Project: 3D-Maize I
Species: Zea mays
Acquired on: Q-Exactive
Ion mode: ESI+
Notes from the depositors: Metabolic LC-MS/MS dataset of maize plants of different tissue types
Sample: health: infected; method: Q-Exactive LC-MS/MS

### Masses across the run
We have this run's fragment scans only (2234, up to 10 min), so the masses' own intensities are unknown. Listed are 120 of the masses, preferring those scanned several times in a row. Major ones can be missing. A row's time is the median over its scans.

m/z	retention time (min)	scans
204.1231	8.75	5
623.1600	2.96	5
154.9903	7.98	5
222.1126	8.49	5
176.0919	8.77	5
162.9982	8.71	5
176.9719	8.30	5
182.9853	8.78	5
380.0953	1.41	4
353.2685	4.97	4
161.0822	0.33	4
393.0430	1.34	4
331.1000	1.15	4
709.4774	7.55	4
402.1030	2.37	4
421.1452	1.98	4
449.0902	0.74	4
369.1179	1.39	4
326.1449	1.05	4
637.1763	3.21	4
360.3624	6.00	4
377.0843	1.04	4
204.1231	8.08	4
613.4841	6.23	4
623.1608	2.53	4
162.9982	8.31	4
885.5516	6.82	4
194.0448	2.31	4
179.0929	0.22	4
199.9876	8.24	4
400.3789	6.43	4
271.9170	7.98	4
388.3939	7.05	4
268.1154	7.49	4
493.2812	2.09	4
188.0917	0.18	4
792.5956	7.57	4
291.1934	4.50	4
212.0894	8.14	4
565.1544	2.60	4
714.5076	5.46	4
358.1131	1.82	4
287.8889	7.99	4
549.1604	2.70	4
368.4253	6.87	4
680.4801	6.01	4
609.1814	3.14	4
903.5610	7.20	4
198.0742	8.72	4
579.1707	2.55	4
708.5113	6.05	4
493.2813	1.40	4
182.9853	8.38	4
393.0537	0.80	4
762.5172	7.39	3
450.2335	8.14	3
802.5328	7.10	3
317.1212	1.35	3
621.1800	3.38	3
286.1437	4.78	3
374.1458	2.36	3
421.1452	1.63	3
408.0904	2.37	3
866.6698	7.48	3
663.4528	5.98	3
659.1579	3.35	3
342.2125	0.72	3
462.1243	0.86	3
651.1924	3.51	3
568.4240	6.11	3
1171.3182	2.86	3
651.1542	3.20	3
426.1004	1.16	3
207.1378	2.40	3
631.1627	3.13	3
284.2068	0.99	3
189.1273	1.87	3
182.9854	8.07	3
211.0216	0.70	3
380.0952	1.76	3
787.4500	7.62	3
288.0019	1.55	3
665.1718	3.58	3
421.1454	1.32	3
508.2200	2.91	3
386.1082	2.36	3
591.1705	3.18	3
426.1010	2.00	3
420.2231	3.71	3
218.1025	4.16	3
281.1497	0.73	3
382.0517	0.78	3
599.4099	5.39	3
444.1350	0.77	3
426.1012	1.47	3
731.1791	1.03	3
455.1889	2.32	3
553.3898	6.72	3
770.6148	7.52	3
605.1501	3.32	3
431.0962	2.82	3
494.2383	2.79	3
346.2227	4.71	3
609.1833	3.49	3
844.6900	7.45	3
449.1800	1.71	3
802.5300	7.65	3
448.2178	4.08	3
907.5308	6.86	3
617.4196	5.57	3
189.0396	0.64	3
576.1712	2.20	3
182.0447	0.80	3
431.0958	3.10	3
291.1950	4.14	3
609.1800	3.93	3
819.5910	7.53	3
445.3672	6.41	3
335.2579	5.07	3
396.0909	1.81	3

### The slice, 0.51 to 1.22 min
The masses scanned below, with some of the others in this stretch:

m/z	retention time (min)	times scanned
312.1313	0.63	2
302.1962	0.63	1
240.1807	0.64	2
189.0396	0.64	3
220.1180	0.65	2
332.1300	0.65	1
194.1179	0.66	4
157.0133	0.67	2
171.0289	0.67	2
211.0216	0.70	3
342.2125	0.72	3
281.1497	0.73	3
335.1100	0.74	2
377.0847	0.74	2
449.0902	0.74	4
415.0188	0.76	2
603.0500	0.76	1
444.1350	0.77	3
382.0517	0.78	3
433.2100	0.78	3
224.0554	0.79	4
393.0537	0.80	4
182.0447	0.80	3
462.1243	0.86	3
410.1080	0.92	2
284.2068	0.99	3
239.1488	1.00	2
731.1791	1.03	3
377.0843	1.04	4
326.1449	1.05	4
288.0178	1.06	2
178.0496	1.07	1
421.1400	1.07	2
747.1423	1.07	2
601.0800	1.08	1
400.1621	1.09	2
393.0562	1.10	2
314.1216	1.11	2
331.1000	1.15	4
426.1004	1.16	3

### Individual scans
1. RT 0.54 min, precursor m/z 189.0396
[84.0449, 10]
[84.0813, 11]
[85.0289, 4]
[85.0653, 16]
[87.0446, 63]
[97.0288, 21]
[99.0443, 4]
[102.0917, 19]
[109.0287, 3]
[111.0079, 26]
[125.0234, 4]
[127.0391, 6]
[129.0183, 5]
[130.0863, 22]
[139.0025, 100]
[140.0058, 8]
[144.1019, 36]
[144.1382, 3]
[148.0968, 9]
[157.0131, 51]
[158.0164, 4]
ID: Mass differences fit CH4O to 157.0131. Low-mass fragments fit 127.0391 C6H7O3+, 111.0079 C5H3O3+, 97.0288 C5H5O2+, 87.0446 C4H7O2+, 85.0653 C5H9O+, 84.0449 C4H6NO+.

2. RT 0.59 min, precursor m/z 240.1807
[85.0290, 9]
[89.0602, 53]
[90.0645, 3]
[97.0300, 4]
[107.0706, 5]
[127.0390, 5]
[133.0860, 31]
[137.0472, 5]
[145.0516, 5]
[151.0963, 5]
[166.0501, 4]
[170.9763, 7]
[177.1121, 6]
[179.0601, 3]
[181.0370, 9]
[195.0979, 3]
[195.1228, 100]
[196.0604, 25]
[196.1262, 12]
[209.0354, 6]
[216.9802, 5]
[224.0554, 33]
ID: Tentative composition C10H26NO5+.
Peaks:
  85.0290: C4H5O2+
  89.0602: C4H9O2+
  107.0706: C4H11O3+
  151.0963: C6H15O4+ loss of C4H11NO
  177.1121: C8H17O4+
  195.1228: C8H19O5+ loss of C2H7N

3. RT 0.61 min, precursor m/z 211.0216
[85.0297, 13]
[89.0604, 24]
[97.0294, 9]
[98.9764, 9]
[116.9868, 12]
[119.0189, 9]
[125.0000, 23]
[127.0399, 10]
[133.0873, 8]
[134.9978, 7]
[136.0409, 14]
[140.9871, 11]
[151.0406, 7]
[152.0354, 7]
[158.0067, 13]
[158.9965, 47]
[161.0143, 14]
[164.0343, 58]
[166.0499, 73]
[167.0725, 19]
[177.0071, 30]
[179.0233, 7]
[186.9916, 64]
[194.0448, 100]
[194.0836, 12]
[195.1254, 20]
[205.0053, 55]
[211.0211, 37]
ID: Ion formula C7H8NaO6+; adduct and structure open. Another ion of the same compound would help confirm this. Some main peaks are unassigned, so the spectrum may be mixed.

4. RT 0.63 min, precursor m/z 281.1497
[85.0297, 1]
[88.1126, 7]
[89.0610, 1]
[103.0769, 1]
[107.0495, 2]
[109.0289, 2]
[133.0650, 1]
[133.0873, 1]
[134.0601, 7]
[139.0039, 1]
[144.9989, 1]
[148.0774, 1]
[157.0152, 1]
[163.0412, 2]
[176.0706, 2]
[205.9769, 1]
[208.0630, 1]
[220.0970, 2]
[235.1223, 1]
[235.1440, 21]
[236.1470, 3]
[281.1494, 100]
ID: Tentative composition C14H21N2O4+.
Peaks:
  88.1126: C5H14N+
  107.0495: C7H7O+
  109.0289: C6H5O2+
  133.0650: C9H9O+
  134.0601: C8H8NO+
  176.0706: C10H10NO2+
  220.0970: C12H14NO3+ loss of C2H7NO
  235.1440: C13H19N2O2+ loss of CH2O2
  281.1494: C14H21N2O4+ (precursor)
Structure candidates for C14H20N2O4 [M+H]+, most likely first:
  CCC(C)C(N=Cc1c(CO)cnc(C)c1O)C(=O)O: 0.17
  Val-Tyr, CC(C)C(N)C(=O)NC(Cc1ccc(O)cc1)C(=O)O: 0.03
  none of these: 0.80

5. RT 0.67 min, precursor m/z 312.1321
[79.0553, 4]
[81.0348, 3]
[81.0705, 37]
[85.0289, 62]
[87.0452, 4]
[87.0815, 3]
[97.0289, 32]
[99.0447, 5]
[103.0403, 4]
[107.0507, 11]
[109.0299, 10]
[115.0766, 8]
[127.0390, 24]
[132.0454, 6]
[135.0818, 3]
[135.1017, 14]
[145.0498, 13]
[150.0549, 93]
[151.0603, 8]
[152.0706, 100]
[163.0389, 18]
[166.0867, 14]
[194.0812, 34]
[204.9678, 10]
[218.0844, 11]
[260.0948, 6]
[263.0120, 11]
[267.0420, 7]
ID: Low-mass fragments fit 166.0867 C9H12NO2+, 152.0706 C8H10NO2+, 145.0498 C6H9O4+, 135.1017 C6H15O3+, 127.0390 C6H7O3+, 97.0289 C5H5O2+, 85.0289 C4H5O2+, 81.0705 C6H9+. Formula candidates: C10H23N3O6P+ 0.09.

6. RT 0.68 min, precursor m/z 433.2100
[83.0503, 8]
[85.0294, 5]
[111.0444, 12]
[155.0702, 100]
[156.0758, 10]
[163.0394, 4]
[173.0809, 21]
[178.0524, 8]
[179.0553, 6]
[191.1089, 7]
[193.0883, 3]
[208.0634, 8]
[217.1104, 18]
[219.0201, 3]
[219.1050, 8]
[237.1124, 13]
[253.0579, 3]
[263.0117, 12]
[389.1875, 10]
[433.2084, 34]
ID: Low-mass fragments fit 155.0702 C8H11O3+, 111.0444 C6H7O2+.

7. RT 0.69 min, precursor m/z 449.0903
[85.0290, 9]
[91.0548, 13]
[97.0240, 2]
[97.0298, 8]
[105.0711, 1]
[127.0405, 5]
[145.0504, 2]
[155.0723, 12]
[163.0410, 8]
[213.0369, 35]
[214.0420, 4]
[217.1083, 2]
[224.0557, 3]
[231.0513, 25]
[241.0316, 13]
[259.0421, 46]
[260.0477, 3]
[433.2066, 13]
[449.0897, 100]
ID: [M+Na]+ of C15H22O14; a weak lead is COC(=O)C1OC(OC2(C(=O)OC)OC(C(=O)OC)C(O)C2O)C(O)C(O)C1O or something close to it.
Peaks:
  85.0290: C4H5O2+
  91.0548: C7H7+
  145.0504: C6H9O4+
  213.0369: C7H10NaO6+
  241.0316: C8H10NaO7+
  259.0421: C8H12NaO8+
  449.0897: C15H22NaO14+ (precursor)
Structure candidates for C15H22O14 [M+Na]+, most likely first:
  COC(=O)C1OC(OC2(C(=O)OC)OC(C(=O)OC)C(O)C2O)C(O)C(O)C1O: 0.28
  COC1C(C(=O)O)OC(OC2C(C(=O)O)OC(O)C(O)C2OC(C)=O)C(O)C1O (in silico): 0.05
  none of these: 0.67

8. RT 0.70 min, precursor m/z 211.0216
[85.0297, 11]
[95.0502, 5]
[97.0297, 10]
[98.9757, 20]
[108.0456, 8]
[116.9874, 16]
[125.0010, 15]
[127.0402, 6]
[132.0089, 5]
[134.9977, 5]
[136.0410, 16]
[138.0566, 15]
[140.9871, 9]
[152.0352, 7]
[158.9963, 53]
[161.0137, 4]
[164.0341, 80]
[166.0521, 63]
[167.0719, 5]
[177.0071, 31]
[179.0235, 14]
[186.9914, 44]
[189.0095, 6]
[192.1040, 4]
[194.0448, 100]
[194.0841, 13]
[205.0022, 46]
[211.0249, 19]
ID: Ion formula C7H8NaO6+; adduct and structure open. Another ion of the same compound would help confirm this. Some main peaks are unassigned, so the spectrum may be mixed.

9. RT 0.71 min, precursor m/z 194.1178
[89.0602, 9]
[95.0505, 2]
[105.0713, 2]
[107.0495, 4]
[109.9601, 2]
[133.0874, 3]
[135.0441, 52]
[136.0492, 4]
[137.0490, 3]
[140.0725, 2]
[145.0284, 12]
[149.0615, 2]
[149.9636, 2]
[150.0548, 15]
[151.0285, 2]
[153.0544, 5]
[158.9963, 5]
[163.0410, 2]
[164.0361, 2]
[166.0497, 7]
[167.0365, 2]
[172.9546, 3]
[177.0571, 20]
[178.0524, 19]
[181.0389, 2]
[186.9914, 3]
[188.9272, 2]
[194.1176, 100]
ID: Tentative composition C11H16NO2+.
Peaks:
  107.0495: C7H7O+ loss of C4H9NO
  135.0441: C8H7O2+ loss of C3H9N
  150.0548: C8H8NO2+ loss of C3H8
  194.1176: C11H16NO2+ (precursor)

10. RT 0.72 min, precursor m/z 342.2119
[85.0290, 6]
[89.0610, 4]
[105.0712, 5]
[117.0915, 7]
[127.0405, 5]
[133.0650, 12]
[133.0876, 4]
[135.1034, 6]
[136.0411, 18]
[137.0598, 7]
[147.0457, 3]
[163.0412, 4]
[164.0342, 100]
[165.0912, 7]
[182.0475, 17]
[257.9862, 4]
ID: Low-mass fragments fit 117.0915 C6H13O2+, 85.0290 C4H5O2+.

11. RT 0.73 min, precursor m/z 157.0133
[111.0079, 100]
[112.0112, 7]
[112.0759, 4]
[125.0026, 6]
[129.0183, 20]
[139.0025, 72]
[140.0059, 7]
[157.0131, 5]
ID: [M+H-H2O]+ of C6H6O6; a weak lead is Aconitic acid, O=C(O)C=C(CC(=O)O)C(=O)O or something close to it.
Peaks:
  111.0079: C5H3O3+ loss of CH2O2
  129.0183: C5H5O4+ loss of CO
  157.0131: C6H5O5+ (precursor)

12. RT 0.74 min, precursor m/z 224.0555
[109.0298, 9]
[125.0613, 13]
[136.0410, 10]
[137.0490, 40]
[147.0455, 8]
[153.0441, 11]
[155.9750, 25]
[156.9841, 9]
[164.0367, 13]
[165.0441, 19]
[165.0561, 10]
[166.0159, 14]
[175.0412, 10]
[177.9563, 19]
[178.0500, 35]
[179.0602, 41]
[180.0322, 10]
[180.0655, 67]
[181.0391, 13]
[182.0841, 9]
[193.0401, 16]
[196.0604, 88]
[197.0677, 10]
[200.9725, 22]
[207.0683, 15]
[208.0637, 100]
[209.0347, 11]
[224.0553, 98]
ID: Ion formula C10H10NO5+; adduct and structure open. A better scan would help confirm this. Some main peaks are unassigned, so the spectrum may be mixed.

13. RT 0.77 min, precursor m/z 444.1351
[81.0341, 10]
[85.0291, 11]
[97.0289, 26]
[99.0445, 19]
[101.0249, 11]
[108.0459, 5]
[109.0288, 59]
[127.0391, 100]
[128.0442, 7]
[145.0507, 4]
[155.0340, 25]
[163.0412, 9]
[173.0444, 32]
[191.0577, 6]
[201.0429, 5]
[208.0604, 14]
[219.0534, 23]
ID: Elutes with scan 7, and together they fit one molecule, C15H22O14, as [M+Na]+ there and [M+NH4]+ here. The ion is then C15H26NO14+.
Peaks:
  81.0341: C5H5O+
  85.0291: C4H5O2+
  97.0289: C5H5O2+
  99.0445: C5H7O2+
  109.0288: C6H5O2+
  127.0391: C6H7O3+
  155.0340: C7H7O4+
  173.0444: C7H9O5+
  208.0604: C10H10NO4+
  219.0534: C11H9NO4+•

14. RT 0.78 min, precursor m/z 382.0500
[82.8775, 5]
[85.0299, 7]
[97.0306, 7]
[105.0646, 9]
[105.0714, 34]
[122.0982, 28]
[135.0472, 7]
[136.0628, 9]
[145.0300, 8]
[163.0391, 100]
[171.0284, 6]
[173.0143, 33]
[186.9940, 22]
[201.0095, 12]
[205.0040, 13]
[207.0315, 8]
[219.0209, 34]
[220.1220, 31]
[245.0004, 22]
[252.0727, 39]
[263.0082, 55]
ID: Formula candidates: C15H13FN3O6S+ 0.19.

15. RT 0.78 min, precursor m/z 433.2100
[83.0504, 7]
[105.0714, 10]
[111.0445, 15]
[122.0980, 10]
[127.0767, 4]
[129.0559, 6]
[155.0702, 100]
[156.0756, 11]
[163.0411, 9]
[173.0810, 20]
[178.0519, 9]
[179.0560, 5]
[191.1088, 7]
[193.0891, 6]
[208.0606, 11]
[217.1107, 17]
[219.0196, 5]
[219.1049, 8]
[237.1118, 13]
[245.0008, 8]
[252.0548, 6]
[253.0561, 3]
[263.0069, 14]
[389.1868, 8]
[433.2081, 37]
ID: Low-mass fragments fit 173.0810 C8H13O4+, 155.0702 C8H11O3+, 111.0445 C6H7O2+.

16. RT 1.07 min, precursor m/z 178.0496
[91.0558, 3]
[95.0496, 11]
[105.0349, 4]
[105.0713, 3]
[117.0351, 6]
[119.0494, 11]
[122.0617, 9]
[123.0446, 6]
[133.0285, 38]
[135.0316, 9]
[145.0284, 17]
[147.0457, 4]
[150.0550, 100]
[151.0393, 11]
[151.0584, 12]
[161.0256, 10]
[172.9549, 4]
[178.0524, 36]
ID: Ion formula C9H8NO3+; adduct and structure open.
Peaks:
  95.0496: C6H7O+ loss of C3HNO2
  119.0494: C8H7O+ loss of CHNO2
  123.0446: C7H7O2+ loss of C2HNO
  133.0285: C8H5O2+ loss of CH3NO
  150.0550: C8H8NO2+ loss of CO
  151.0393: C8H7O3+ loss of HCN
Structure candidates, most likely first:
  5-Methoxyisatin, COc1ccc2c(c1)C(=O)C(=O)N2 as [M+H]+: 0.10
  2-Hydroxy-7-methoxy-2H-1,4-benzoxazin-3(4H)-one, COc1ccc2c(c1)OC(O)C(=O)N2 as [M+H-H2O]+: 0.03
  none of these: 0.87

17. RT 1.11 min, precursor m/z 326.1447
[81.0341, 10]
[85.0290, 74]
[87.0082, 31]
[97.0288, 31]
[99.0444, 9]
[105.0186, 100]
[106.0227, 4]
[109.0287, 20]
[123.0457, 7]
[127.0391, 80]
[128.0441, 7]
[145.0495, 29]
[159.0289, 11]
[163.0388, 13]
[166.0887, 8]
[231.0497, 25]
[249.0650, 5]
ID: C12H24NO9+; most likely C12H20O9 as [M+NH4]+. No structure assigned.
Peaks:
  81.0341: C5H5O+
  85.0290: C4H5O2+
  87.0082: C3H3O3+
  97.0288: C5H5O2+
  99.0444: C5H7O2+
  105.0186: C3H5O4+
  109.0287: C6H5O2+
  127.0391: C6H7O3+
  145.0495: C6H9O4+
  159.0289: C6H7O5+
  163.0388: C9H7O3+
  231.0497: C9H11O7+
Structure candidates for C12H20O9 [M+NH4]+, most likely first:
  CC(C)OC1OC(COC(=O)CC(=O)O)C(O)C(O)C1O (in silico): 0.15
  CCCOC1OC(COC(=O)CC(=O)O)C(O)C(O)C1O (in silico): 0.07
  none of these: 0.78

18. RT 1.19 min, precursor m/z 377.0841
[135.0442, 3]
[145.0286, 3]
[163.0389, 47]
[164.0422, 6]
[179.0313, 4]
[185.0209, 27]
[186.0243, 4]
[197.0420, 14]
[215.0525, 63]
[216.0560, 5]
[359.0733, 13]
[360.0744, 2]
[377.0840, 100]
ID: Chlorogenic Acid, C16H18O9, [M+Na]+, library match (level 2). SMILES O=C(C=Cc1ccc(O)c(O)c1)OC1CC(O)(C(=O)O)CC(O)C1O Could also be Cryptochlorogenic acid (O=C(C=Cc1ccc(O)c(O)c1)OC1C(O)CC(O)(C(=O)O)CC1O).
Peaks:
  163.0389: C9H7O3+
  179.0313: C7H8NaO4+
  185.0209: C9H6NaO3+
  197.0420: C7H10NaO5+
  215.0525: C7H12NaO6+
  359.0733: C16H16NaO8+ loss of H2O
  377.0840: C16H18NaO9+ (precursor)

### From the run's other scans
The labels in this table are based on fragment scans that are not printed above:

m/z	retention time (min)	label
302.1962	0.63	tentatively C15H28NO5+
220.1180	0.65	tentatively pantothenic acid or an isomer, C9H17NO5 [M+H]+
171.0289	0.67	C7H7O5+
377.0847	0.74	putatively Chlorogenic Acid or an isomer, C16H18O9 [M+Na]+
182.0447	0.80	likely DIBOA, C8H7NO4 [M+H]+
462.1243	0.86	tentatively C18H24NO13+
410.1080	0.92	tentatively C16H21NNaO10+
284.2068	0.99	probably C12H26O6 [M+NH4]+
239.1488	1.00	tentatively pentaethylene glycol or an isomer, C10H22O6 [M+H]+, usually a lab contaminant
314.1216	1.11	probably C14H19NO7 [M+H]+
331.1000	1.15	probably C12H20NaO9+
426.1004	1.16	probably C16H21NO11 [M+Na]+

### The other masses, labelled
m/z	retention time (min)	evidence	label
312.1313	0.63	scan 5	unknown
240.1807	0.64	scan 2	tentatively C10H26NO5+
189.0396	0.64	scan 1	unknown
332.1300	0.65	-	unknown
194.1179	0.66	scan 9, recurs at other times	tentatively C11H16NO2+ (perhaps background, or a peak's tail)
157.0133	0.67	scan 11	tentatively Aconitic acid or an isomer, C6H6O6 [M+H-H2O]+
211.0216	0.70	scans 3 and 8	probably C7H8NaO6+ (the spectrum may be mixed)
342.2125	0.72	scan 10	unknown
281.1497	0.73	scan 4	tentatively C14H21N2O4+
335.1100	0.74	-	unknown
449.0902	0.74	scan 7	tentatively COC(=O)C1OC(OC2(C(=O)OC)OC(C(=O)OC)C(O)C2O)C(O)C(O)C1O or an isomer, C15H22O14 [M+Na]+
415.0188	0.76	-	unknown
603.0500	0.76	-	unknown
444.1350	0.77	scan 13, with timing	probably [M+NH4]+ of the molecule that gives 449.0902 (C15H22O14)
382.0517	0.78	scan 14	unknown
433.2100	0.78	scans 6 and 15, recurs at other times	unknown (perhaps background, or a peak's tail)
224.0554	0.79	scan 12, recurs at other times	probably C10H10NO5+ (the spectrum may be mixed) (perhaps background, or a peak's tail)
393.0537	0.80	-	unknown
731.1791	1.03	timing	probably [2M+Na]+ of the molecule that gives 377.0843 (putatively Chlorogenic Acid or an isomer)
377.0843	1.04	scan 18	putatively Chlorogenic Acid or an isomer, C16H18O9 [M+Na]+
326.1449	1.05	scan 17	probably C12H20O9 [M+NH4]+
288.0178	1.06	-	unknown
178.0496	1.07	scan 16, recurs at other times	C9H8NO3+ (perhaps background, or a peak's tail)
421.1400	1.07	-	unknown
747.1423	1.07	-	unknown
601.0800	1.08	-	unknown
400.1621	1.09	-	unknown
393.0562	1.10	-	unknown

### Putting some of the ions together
- At 0.74 min, 2 masses probably come from one molecule, tentatively COC(=O)C1OC(OC2(C(=O)OC)OC(C(=O)OC)C(O)C2O)C(O)C(O)C1O or an isomer (C15H22O14): 449.0902 [M+Na]+ and 444.1350 [M+NH4]+.
- At 1.04 min, 2 masses probably come from one molecule, putatively Chlorogenic Acid or an isomer (C16H18O9): 377.0843 [M+Na]+ and 731.1791 [2M+Na]+.